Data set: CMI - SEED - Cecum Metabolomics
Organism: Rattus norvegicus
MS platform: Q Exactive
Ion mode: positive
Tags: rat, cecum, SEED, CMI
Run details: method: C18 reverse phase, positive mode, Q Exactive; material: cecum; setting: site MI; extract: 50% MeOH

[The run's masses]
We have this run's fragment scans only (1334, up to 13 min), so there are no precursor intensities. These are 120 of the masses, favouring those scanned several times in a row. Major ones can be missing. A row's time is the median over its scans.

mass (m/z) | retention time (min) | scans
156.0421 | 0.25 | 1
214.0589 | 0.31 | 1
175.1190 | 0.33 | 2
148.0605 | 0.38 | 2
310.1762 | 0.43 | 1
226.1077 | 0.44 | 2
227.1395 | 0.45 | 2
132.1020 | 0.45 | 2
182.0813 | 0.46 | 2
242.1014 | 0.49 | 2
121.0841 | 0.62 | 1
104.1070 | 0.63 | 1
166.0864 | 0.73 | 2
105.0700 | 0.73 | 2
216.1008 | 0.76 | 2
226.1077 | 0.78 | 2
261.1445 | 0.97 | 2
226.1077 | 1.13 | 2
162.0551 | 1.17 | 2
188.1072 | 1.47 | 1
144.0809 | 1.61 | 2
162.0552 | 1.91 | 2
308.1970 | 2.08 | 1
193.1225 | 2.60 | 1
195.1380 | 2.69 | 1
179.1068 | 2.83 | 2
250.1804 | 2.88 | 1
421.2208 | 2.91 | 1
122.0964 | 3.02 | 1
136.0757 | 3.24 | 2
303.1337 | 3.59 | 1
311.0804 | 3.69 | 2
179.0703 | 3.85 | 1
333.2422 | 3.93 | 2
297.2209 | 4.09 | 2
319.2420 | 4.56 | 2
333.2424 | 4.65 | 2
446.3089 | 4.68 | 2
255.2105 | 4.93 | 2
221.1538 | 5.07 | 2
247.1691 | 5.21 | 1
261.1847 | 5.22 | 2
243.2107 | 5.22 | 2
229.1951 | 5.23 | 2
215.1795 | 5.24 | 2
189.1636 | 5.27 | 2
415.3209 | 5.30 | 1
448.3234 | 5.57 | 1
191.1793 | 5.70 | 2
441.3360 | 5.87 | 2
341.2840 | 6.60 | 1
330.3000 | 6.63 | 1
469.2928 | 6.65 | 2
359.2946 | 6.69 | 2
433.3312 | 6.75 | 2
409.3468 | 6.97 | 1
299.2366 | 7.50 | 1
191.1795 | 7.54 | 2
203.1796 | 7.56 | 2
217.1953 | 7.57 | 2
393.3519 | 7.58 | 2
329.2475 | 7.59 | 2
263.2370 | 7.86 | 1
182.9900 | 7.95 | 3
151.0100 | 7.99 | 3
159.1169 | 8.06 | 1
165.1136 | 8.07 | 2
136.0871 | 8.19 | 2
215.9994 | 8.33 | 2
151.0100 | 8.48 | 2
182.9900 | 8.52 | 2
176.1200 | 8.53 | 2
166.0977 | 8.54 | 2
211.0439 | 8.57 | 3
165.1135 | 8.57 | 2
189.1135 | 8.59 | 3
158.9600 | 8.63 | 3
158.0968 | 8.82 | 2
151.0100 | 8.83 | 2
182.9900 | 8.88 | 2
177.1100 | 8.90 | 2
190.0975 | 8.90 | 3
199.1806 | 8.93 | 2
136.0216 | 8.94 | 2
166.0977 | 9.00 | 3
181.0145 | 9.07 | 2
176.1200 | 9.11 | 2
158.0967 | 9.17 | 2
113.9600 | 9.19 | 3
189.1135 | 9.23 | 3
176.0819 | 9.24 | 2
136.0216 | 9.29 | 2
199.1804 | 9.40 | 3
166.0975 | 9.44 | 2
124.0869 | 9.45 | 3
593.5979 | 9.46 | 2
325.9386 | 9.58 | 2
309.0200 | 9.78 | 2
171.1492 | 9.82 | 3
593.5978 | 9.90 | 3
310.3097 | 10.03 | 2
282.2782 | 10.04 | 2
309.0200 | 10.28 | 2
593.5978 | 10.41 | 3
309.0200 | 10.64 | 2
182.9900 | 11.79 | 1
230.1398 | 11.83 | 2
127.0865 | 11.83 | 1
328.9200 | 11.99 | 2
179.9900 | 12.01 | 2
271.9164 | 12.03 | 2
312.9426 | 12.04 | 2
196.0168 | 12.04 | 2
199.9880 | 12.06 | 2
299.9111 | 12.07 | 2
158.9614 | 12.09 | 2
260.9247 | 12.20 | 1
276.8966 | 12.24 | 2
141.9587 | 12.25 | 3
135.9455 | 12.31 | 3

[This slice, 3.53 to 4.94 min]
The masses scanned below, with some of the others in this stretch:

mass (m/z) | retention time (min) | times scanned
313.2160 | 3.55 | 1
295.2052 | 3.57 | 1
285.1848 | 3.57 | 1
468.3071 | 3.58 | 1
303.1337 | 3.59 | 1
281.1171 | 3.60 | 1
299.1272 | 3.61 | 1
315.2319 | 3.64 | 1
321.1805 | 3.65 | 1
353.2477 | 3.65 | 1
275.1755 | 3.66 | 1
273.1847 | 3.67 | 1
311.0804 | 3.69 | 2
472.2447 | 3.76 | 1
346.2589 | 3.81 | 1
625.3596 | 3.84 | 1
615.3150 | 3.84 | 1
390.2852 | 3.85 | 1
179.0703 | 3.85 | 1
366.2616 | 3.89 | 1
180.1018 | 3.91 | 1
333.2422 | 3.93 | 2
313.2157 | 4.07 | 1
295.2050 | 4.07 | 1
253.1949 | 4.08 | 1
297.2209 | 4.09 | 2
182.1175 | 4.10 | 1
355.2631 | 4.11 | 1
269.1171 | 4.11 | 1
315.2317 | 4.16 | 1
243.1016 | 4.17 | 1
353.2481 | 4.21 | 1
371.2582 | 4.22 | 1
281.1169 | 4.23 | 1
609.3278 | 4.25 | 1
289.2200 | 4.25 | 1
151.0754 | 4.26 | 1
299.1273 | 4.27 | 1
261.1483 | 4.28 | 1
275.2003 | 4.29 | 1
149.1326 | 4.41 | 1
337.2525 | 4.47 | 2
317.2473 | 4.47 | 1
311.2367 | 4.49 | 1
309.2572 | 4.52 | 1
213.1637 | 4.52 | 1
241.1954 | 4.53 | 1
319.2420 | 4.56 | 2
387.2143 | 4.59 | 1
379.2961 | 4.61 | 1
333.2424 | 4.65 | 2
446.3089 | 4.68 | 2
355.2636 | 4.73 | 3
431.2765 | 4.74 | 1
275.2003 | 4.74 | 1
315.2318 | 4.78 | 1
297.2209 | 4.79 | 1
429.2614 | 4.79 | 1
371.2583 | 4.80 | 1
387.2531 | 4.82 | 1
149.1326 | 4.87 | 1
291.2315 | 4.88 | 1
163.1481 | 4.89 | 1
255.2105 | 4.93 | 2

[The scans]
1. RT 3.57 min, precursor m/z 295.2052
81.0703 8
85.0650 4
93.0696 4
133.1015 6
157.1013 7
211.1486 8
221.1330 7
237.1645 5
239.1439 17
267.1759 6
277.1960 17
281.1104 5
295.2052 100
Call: The ion is C21H27O+. Likely class: Steroids and steroid derivatives.
Annotated peaks: 81.0703 C6H9+; 85.0650 C5H9O+; 93.0696 C7H9+; 133.1015 C10H13+; 157.1013 C12H13+; 211.1486 C16H19+; 221.1330 C17H17+; 237.1645 C18H21+; 239.1439 C17H19O+; 277.1960 C21H25+; 295.2052 C21H27O+ (precursor)

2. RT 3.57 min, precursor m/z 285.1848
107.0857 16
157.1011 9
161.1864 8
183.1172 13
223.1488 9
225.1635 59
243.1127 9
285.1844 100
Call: The ion is C19H25O2+.
Annotated peaks: 107.0857 C8H11+; 157.1011 C12H13+; 183.1172 C14H15+; 223.1488 C17H19+; 225.1635 C17H21+; 285.1844 C19H25O2+ (precursor)

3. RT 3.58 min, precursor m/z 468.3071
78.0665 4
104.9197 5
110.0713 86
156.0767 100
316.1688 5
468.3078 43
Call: The ion is C24H42N3O6+. Likely class: Carboxylic acids and derivatives.
Possible structures for C24H41N3O6 [M+H]+ (probability): 0.10 CCCCCCCCC1OOC(CCCCCCCC(=O)NC(Cc2cnc[nH]2)C(=O)O)O1 (in silico); 0.90 other
Annotated peaks: 110.0713 C5H8N3+; 156.0767 C6H10N3O2+; 468.3078 C24H42N3O6+ (precursor)

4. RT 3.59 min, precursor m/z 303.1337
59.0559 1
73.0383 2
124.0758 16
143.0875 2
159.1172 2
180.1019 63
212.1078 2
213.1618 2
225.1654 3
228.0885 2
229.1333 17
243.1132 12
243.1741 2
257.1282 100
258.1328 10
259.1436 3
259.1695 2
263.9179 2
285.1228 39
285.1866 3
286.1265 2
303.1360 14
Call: Likely formula C16H18N2O4 ([M+H]+, ion C16H19N2O4+).
Possible structures for C16H18N2O4 [M+H]+ (probability): 0.17 C=CC1=C(C)C(=CC2=C(C)C(CCC(=O)O)C(=O)N2)NC1=O; 0.83 other
Annotated peaks: 124.0758 C7H10NO+; 180.1019 C10H14NO2+; 229.1333 C14H17N2O+; 243.1132 C14H15N2O2+; 257.1282 C15H17N2O2+; 285.1228 C16H17N2O3+; 303.1360 C16H19N2O4+ (precursor)

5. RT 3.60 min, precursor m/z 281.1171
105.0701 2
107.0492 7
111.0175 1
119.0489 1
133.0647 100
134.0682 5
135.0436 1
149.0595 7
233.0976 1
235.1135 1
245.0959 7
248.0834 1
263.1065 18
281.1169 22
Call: The ion is C18H17O3+.
Annotated peaks: 107.0492 C7H7O+; 133.0647 C9H9O+; 149.0595 C9H9O2+; 245.0959 C18H13O+; 263.1065 C18H15O2+; 281.1169 C18H17O3+ (precursor)

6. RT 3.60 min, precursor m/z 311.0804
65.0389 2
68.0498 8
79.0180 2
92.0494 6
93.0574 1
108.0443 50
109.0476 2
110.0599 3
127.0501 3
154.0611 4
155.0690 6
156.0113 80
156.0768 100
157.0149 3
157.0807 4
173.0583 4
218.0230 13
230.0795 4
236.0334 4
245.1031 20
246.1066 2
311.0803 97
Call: Neutral formula C12H14N4O4S ([M+H]+); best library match Sulfadimethoxine, SMILES COc1cc(NS(=O)(=O)c2ccc(N)cc2)nc(OC)n1. The spectrum does not separate it from Sulfadoxine (COc1ncnc(NS(=O)(=O)c2ccc(N)cc2)c1OC).
Annotated peaks: 65.0389 C5H5+; 92.0494 C6H6N+; 108.0443 C6H6NO+; 110.0599 C6H8NO+; 127.0501 C5H7N2O2+; 154.0611 C6H8N3O2+; 156.0113 C6H6NO2S+; 156.0768 C6H10N3O2+; 218.0230 C6H8N3O4S+; 245.1031 C12H13N4O2+; 311.0803 C12H15N4O4S+ (precursor)

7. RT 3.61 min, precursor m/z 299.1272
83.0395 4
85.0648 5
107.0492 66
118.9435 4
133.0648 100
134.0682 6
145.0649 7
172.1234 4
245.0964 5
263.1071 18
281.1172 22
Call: [M+H]+, C18H18O4, O=C1OCC(Cc2cccc(O)c2)C1Cc1cccc(O)c1, Enterolactone [level 2].
Annotated peaks: 107.0492 C7H7O+; 133.0648 C9H9O+; 145.0649 C10H9O+; 245.0964 C18H13O+; 263.1071 C18H15O2+; 281.1172 C18H17O3+

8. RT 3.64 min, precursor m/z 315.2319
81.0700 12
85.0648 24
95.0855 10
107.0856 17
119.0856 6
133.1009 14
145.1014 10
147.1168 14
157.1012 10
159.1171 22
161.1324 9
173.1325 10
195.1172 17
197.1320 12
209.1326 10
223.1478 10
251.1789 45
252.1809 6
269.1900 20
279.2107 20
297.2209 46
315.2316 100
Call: The ion is C21H31O2+.
Possible structures (probability): 0.23 7-Dehydropregnenolone, CC(=O)C1CCC2C3=CC=C4CC(O)CCC4(C)C3CCC12C as [M+H]+; 0.14 Alfaxalone, CC(=O)C1CCC2C3CCC4CC(O)CCC4(C)C3C(=O)CC12C as [M+H-H2O]+; 0.03 7alpha-hydroxypregnenolone, CC(=O)C1CCC2C3C(O)C=C4CC(O)CCC4(C)C3CCC12C as [M+H-H2O]+; 0.60 other
Annotated peaks: 81.0700 C6H9+; 85.0648 C5H9O+; 95.0855 C7H11+; 107.0856 C8H11+; 119.0856 C9H11+; 133.1009 C10H13+; 145.1014 C11H13+; 147.1168 C11H15+; 157.1012 C12H13+; 159.1171 C12H15+; 161.1324 C12H17+; 173.1325 C13H17+; 197.1320 C15H17+; 251.1789 C19H23+; 269.1900 C19H25O+; 279.2107 C21H27+; 297.2209 C21H29O+; 315.2316 C21H31O2+ (precursor)

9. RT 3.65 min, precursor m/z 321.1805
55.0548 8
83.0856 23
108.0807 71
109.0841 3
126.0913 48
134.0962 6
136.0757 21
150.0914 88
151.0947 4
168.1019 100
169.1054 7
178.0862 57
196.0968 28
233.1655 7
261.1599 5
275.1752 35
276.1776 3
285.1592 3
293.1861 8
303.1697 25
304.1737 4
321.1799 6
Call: Likely formula C17H24N2O4 ([M+H]+, ion C17H25N2O4+).
Annotated peaks: 55.0548 C4H7+; 83.0856 C6H11+; 108.0807 C7H10N+; 126.0913 C7H12NO+; 134.0962 C9H12N+; 136.0757 C8H10NO+; 150.0914 C9H12NO+; 168.1019 C9H14NO2+; 178.0862 C10H12NO2+; 196.0968 C10H14NO3+; 233.1655 C14H21N2O+; 261.1599 C15H21N2O2+; 275.1752 C16H23N2O2+; 293.1861 C16H25N2O3+; 303.1697 C17H23N2O3+; 321.1799 C17H25N2O4+ (precursor)

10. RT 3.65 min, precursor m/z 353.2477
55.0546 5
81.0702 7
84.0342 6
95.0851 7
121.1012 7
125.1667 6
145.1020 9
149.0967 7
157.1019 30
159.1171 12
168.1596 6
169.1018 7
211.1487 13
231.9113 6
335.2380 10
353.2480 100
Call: The ion is C24H33O2+. Likely class: Steroids and steroid derivatives.
Annotated peaks: 55.0546 C4H7+; 81.0702 C6H9+; 95.0851 C7H11+; 121.1012 C9H13+; 145.1020 C11H13+; 149.0967 C10H13O+; 157.1019 C12H13+; 159.1171 C12H15+; 169.1018 C13H13+; 211.1487 C16H19+; 335.2380 C24H31O+; 353.2480 C24H33O2+ (precursor)

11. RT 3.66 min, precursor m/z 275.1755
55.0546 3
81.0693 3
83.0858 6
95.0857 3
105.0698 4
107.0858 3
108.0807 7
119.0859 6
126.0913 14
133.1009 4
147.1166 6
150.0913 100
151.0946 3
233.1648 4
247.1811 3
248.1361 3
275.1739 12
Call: Tentative composition C16H23N2O2+.
Annotated peaks: 83.0858 C6H11+; 105.0698 C8H9+; 108.0807 C7H10N+; 119.0859 C9H11+; 126.0913 C7H12NO+; 133.1009 C10H13+; 147.1166 C11H15+; 150.0913 C9H12NO+; 233.1648 C14H21N2O+; 275.1739 C16H23N2O2+ (precursor)

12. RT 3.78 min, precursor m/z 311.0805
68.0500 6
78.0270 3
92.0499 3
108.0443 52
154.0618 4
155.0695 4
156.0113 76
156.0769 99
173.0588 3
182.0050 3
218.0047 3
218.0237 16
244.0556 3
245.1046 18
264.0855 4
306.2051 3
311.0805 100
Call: [M+H]+, C12H14N4O4S, COc1cc(NS(=O)(=O)c2ccc(N)cc2)nc(OC)n1, Sulfadimethoxine [level 2] Ambiguous: Sulfadoxine (COc1ncnc(NS(=O)(=O)c2ccc(N)cc2)c1OC) fits too.
Annotated peaks: 108.0443 C6H6NO+; 156.0113 C6H6NO2S+; 156.0769 C6H10N3O2+; 218.0237 C6H8N3O4S+; 311.0805 C12H15N4O4S+ (precursor)

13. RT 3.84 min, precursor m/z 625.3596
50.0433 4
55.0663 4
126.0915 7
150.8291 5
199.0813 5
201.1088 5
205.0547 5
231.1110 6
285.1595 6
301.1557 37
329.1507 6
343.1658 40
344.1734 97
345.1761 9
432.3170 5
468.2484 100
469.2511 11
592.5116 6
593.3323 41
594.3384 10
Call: Likely formula C34H48N4O7 ([M+H]+, ion C34H49N4O7+). Likely class: Tetrapyrroles and derivatives.
Annotated peaks: 126.0915 C7H12NO+; 199.0813 C6H15O7+; 285.1595 C17H21N2O2+; 301.1557 C17H21N2O3+; 329.1507 C18H21N2O4+; 343.1658 C19H23N2O4+; 344.1734 C19H24N2O4+•; 468.2484 C26H34N3O5+; 593.3323 C33H45N4O6+

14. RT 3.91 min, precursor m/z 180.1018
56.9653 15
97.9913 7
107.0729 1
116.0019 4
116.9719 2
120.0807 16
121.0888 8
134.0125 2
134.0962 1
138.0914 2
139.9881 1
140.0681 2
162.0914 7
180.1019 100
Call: The ion is C10H14NO2+.
Annotated peaks: 120.0807 C8H10N+; 121.0888 C8H11N+•; 134.0962 C9H12N+; 138.0914 C8H12NO+; 162.0914 C10H12NO+; 180.1019 C10H14NO2+ (precursor)

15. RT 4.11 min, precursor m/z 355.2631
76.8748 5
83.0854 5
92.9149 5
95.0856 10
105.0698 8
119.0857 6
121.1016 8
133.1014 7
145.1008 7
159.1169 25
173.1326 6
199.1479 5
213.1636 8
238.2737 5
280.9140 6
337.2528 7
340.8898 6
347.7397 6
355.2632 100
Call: The ion is C24H35O2+.
Annotated peaks: 83.0854 C6H11+; 95.0856 C7H11+; 105.0698 C8H9+; 119.0857 C9H11+; 121.1016 C9H13+; 133.1014 C10H13+; 145.1008 C11H13+; 159.1169 C12H15+; 173.1326 C13H17+; 199.1479 C15H19+; 213.1636 C16H21+; 337.2528 C24H33O+; 355.2632 C24H35O2+ (precursor)

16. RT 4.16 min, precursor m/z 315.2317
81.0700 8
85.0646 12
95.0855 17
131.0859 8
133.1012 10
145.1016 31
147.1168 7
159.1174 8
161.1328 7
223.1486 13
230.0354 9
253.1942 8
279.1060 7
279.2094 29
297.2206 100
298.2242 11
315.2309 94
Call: The ion is C21H31O2+. Likely class: Steroids and steroid derivatives.
Possible structures (probability): 0.34 7-Dehydropregnenolone, CC(=O)C1CCC2C3=CC=C4CC(O)CCC4(C)C3CCC12C as [M+H]+; 0.06 Alfaxalone, CC(=O)C1CCC2C3CCC4CC(O)CCC4(C)C3C(=O)CC12C as [M+H-H2O]+; 0.05 CC(=O)C1CCC2C3CC4OCC5(CCC6CC645)C3CCC12C as [M+H]+; 0.04 CC(=O)C1CCC2C3=CC=C4CCCC(O)C4(C)C3CCC12C as [M+H]+; 0.51 other
Annotated peaks: 81.0700 C6H9+; 85.0646 C5H9O+; 95.0855 C7H11+; 131.0859 C10H11+; 133.1012 C10H13+; 145.1016 C11H13+; 147.1168 C11H15+; 159.1174 C12H15+; 161.1328 C12H17+; 253.1942 C19H25+; 297.2206 C21H29O+; 315.2309 C21H31O2+ (precursor)

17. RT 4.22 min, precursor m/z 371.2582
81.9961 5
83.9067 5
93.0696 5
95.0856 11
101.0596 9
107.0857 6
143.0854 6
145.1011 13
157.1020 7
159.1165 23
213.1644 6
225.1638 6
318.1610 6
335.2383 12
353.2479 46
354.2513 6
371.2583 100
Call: The ion is C24H35O3+.
Annotated peaks: 93.0696 C7H9+; 95.0856 C7H11+; 101.0596 C5H9O2+; 107.0857 C8H11+; 143.0854 C11H11+; 145.1011 C11H13+; 157.1020 C12H13+; 159.1165 C12H15+; 213.1644 C16H21+; 225.1638 C17H21+; 335.2383 C24H31O+; 353.2479 C24H33O2+; 371.2583 C24H35O3+ (precursor)

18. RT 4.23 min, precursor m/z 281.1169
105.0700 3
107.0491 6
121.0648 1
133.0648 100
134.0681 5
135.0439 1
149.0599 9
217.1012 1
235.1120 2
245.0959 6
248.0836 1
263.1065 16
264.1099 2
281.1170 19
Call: The ion is C18H17O3+.
Annotated peaks: 107.0491 C7H7O+; 133.0648 C9H9O+; 149.0599 C9H9O2+; 245.0959 C18H13O+; 263.1065 C18H15O2+; 281.1170 C18H17O3+ (precursor)

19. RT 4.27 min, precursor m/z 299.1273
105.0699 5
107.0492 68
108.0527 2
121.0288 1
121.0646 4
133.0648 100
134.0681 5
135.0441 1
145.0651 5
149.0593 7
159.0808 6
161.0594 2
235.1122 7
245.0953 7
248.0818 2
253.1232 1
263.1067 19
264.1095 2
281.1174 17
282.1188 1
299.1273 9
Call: Neutral formula C18H18O4 ([M+H]+); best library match Enterolactone, SMILES c1ccc(CC2C(=O)OCC2Cc2cccc(O)c2)cc1O.
Annotated peaks: 105.0699 C8H9+; 107.0492 C7H7O+; 121.0288 C7H5O2+; 121.0646 C8H9O+; 133.0648 C9H9O+; 135.0441 C8H7O2+; 145.0651 C10H9O+; 149.0593 C9H9O2+; 159.0808 C11H11O+; 161.0594 C10H9O2+; 235.1122 C17H15O+; 245.0953 C18H13O+; 253.1232 C17H17O2+; 263.1067 C18H15O2+; 281.1174 C18H17O3+; 299.1273 C18H19O4+ (precursor)

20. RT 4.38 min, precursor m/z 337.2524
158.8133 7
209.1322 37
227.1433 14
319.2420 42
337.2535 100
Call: The ion is C24H33O+.
Annotated peaks: 209.1322 C16H17+; 227.1433 C16H19O+; 319.2420 C24H31+; 337.2535 C24H33O+ (precursor)

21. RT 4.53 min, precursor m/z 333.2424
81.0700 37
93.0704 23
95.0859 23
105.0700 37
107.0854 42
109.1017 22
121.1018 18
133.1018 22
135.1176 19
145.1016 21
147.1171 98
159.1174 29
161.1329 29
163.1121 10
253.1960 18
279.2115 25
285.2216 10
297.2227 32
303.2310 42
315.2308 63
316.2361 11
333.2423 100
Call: Likely formula C21H32O3 ([M+H]+, ion C21H33O3+).
Annotated peaks: 81.0700 C6H9+; 93.0704 C7H9+; 95.0859 C7H11+; 105.0700 C8H9+; 107.0854 C8H11+; 109.1017 C8H13+; 121.1018 C9H13+; 133.1018 C10H13+; 135.1176 C10H15+; 145.1016 C11H13+; 147.1171 C11H15+; 159.1174 C12H15+; 161.1329 C12H17+; 163.1121 C11H15O+; 253.1960 C19H25+; 279.2115 C21H27+; 285.2216 C20H29O+; 303.2310 C20H31O2+; 315.2308 C21H31O2+; 333.2423 C21H33O3+ (precursor)

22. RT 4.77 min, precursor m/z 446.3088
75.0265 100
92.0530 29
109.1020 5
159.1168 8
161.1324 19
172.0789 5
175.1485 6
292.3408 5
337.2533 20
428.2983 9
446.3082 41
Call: Tentative composition C27H44NO2S+.
Possible structures (probability): 0.17 CSCCNC(=O)CCC(C)C1CCC2C3C(O)C(O)C4CC(O)CCC4(C)C3CCC12C as [M+H-2H2O]+; 0.06 CSCCNC(=O)CCC(C)C1CCC2C3C(O)CC4CC(=O)CCC4(C)C3CCC12C as [M+H-H2O]+ (in silico); 0.77 other
Annotated peaks: 75.0265 C3H7S+; 92.0530 C3H10NS+; 109.1020 C8H13+; 159.1168 C12H15+; 161.1324 C12H17+; 172.0789 C8H14NOS+; 175.1485 C13H19+; 337.2533 C24H33O+; 428.2983 C27H42NOS+; 446.3082 C27H44NO2S+ (precursor)

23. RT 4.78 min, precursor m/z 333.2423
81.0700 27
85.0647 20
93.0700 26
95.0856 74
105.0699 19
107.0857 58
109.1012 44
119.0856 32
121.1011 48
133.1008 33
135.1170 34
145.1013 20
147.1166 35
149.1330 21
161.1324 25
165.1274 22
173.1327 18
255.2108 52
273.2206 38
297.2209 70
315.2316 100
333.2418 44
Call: Likely formula C21H32O3 ([M+H]+, ion C21H33O3+).
Possible structures for C21H32O3 [M+H]+ (probability): 0.24 Alfaxalone, CC(=O)C1CCC2C3CCC4CC(O)CCC4(C)C3C(=O)CC12C; 0.06 CC(=O)C1CCC2C3CCC4CCC(O)CC4(C)C3C(=O)CC12C; 0.05 CC(=O)C1CCC2C3CCC4CCCC(O)C4(C)C3C(=O)CC12C; 0.05 CC(=O)C1CCC2C3CCC4CC(O)C(=O)CC4(C)C3CCC12C; 0.03 CC(=O)C1CCC2(C)C(CCC3C4CCC(=O)OC4(C)CCC32)C1 (in silico); 0.57 other
Annotated peaks: 81.0700 C6H9+; 85.0647 C5H9O+; 93.0700 C7H9+; 95.0856 C7H11+; 105.0699 C8H9+; 107.0857 C8H11+; 109.1012 C8H13+; 119.0856 C9H11+; 121.1011 C9H13+; 133.1008 C10H13+; 135.1170 C10H15+; 145.1013 C11H13+; 147.1166 C11H15+; 149.1330 C11H17+; 161.1324 C12H17+; 165.1274 C11H17O+; 173.1327 C13H17+; 255.2108 C19H27+; 273.2206 C19H29O+; 297.2209 C21H29O+; 315.2316 C21H31O2+; 333.2418 C21H33O3+ (precursor)

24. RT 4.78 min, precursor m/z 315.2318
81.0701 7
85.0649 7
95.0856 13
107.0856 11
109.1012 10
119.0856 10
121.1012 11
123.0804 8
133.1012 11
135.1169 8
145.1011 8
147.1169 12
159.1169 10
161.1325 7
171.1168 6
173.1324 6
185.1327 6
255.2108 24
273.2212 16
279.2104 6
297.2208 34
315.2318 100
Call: The ion is C21H31O2+.
Annotated peaks: 81.0701 C6H9+; 85.0649 C5H9O+; 95.0856 C7H11+; 107.0856 C8H11+; 109.1012 C8H13+; 119.0856 C9H11+; 121.1012 C9H13+; 123.0804 C8H11O+; 133.1012 C10H13+; 135.1169 C10H15+; 145.1011 C11H13+; 147.1169 C11H15+; 159.1169 C12H15+; 161.1325 C12H17+; 171.1168 C13H15+; 173.1324 C13H17+; 185.1327 C14H17+; 255.2108 C19H27+; 273.2212 C19H29O+; 279.2104 C21H27+; 297.2208 C21H29O+; 315.2318 C21H31O2+ (precursor)

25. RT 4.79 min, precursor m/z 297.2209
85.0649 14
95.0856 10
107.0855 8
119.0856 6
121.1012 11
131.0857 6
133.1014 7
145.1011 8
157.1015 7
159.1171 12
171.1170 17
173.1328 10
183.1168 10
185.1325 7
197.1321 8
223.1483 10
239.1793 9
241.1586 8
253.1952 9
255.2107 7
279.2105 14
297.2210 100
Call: The ion is C21H29O+. Likely class: Steroids and steroid derivatives.
Annotated peaks: 85.0649 C5H9O+; 95.0856 C7H11+; 107.0855 C8H11+; 119.0856 C9H11+; 121.1012 C9H13+; 131.0857 C10H11+; 133.1014 C10H13+; 145.1011 C11H13+; 157.1015 C12H13+; 159.1171 C12H15+; 171.1170 C13H15+; 173.1328 C13H17+; 183.1168 C14H15+; 185.1325 C14H17+; 197.1321 C15H17+; 223.1483 C17H19+; 239.1793 C18H23+; 241.1586 C17H21O+; 253.1952 C19H25+; 255.2107 C19H27+; 279.2105 C21H27+; 297.2210 C21H29O+ (precursor)

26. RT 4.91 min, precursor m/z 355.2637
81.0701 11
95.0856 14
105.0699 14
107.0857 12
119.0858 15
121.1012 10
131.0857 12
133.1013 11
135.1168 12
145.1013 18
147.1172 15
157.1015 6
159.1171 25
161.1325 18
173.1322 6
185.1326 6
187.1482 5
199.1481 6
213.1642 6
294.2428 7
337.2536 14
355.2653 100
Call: The ion is C24H35O2+.
Annotated peaks: 81.0701 C6H9+; 95.0856 C7H11+; 105.0699 C8H9+; 107.0857 C8H11+; 119.0858 C9H11+; 121.1012 C9H13+; 131.0857 C10H11+; 133.1013 C10H13+; 135.1168 C10H15+; 145.1013 C11H13+; 147.1172 C11H15+; 157.1015 C12H13+; 159.1171 C12H15+; 161.1325 C12H17+; 173.1322 C13H17+; 185.1326 C14H17+; 187.1482 C14H19+; 199.1481 C15H19+; 213.1642 C16H21+; 337.2536 C24H33O+; 355.2653 C24H35O2+ (precursor)

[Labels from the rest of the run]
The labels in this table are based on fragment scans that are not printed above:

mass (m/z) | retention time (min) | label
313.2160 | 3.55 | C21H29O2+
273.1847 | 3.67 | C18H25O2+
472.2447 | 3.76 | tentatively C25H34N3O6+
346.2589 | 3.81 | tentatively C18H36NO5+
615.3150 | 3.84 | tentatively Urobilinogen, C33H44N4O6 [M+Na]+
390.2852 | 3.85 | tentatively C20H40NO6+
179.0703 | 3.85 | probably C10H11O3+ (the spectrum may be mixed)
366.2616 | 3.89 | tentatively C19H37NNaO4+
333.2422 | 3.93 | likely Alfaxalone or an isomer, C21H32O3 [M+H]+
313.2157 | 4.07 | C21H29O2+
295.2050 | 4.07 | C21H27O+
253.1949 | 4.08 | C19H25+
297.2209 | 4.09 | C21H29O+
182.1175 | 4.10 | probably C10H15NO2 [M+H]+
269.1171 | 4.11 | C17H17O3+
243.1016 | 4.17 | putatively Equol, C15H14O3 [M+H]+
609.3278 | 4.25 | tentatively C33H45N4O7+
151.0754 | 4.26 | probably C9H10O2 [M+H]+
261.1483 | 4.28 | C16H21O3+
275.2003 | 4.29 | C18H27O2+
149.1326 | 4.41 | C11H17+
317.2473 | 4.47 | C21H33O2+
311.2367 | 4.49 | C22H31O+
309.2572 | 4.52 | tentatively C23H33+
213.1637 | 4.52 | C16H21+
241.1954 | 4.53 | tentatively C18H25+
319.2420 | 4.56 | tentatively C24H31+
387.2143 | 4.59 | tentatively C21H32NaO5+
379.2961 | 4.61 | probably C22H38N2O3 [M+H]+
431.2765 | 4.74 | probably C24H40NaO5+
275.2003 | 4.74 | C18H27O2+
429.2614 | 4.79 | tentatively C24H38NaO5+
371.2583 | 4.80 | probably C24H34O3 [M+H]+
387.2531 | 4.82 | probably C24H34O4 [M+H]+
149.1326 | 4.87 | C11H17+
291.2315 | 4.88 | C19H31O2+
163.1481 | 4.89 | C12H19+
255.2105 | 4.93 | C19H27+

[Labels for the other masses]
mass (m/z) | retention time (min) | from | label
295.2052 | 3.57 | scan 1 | C21H27O+
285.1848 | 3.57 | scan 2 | C19H25O2+
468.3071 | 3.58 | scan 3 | C24H42N3O6+
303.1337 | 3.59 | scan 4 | probably C16H18N2O4 [M+H]+
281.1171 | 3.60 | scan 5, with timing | probably [M+H-H2O]+ of the molecule that gives 299.1272 (putatively Enterolactone)
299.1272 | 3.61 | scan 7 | putatively Enterolactone, C18H18O4 [M+H]+
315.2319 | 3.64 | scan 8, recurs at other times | C21H31O2+ (perhaps background, or a peak's tail)
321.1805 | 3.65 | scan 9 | probably C17H24N2O4 [M+H]+
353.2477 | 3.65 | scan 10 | C24H33O2+
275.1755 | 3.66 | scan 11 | tentatively C16H23N2O2+
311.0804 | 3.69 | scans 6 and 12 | putatively Sulfadimethoxine or an isomer, C12H14N4O4S [M+H]+, often an added standard
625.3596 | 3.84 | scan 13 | probably C34H48N4O7 [M+H]+
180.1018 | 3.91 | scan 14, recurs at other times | C10H14NO2+ (perhaps background, or a peak's tail)
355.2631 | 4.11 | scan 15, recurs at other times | C24H35O2+ (perhaps background, or a peak's tail)
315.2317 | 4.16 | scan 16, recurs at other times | C21H31O2+ (perhaps background, or a peak's tail)
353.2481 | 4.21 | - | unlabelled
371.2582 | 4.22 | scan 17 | C24H35O3+
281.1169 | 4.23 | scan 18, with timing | probably [M+H-H2O]+ of the molecule that gives 299.1273 (putatively Enterolactone)
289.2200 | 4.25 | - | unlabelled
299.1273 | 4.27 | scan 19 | putatively Enterolactone, C18H18O4 [M+H]+
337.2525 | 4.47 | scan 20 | C24H33O+
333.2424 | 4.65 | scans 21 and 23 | probably C21H32O3 [M+H]+
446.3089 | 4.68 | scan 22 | tentatively C27H44NO2S+
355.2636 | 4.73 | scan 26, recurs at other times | C24H35O2+ (perhaps background, or a peak's tail)
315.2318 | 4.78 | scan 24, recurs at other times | C21H31O2+ (perhaps background, or a peak's tail)
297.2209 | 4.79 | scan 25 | C21H29O+

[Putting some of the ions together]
- At 3.61 min, 2 masses probably come from one molecule, putatively Enterolactone (C18H18O4): 299.1272 [M+H]+ and 281.1171 [M+H-H2O]+.
- At 4.27 min, 2 masses probably come from one molecule, putatively Enterolactone (C18H18O4): 299.1273 [M+H]+ and 281.1169 [M+H-H2O]+.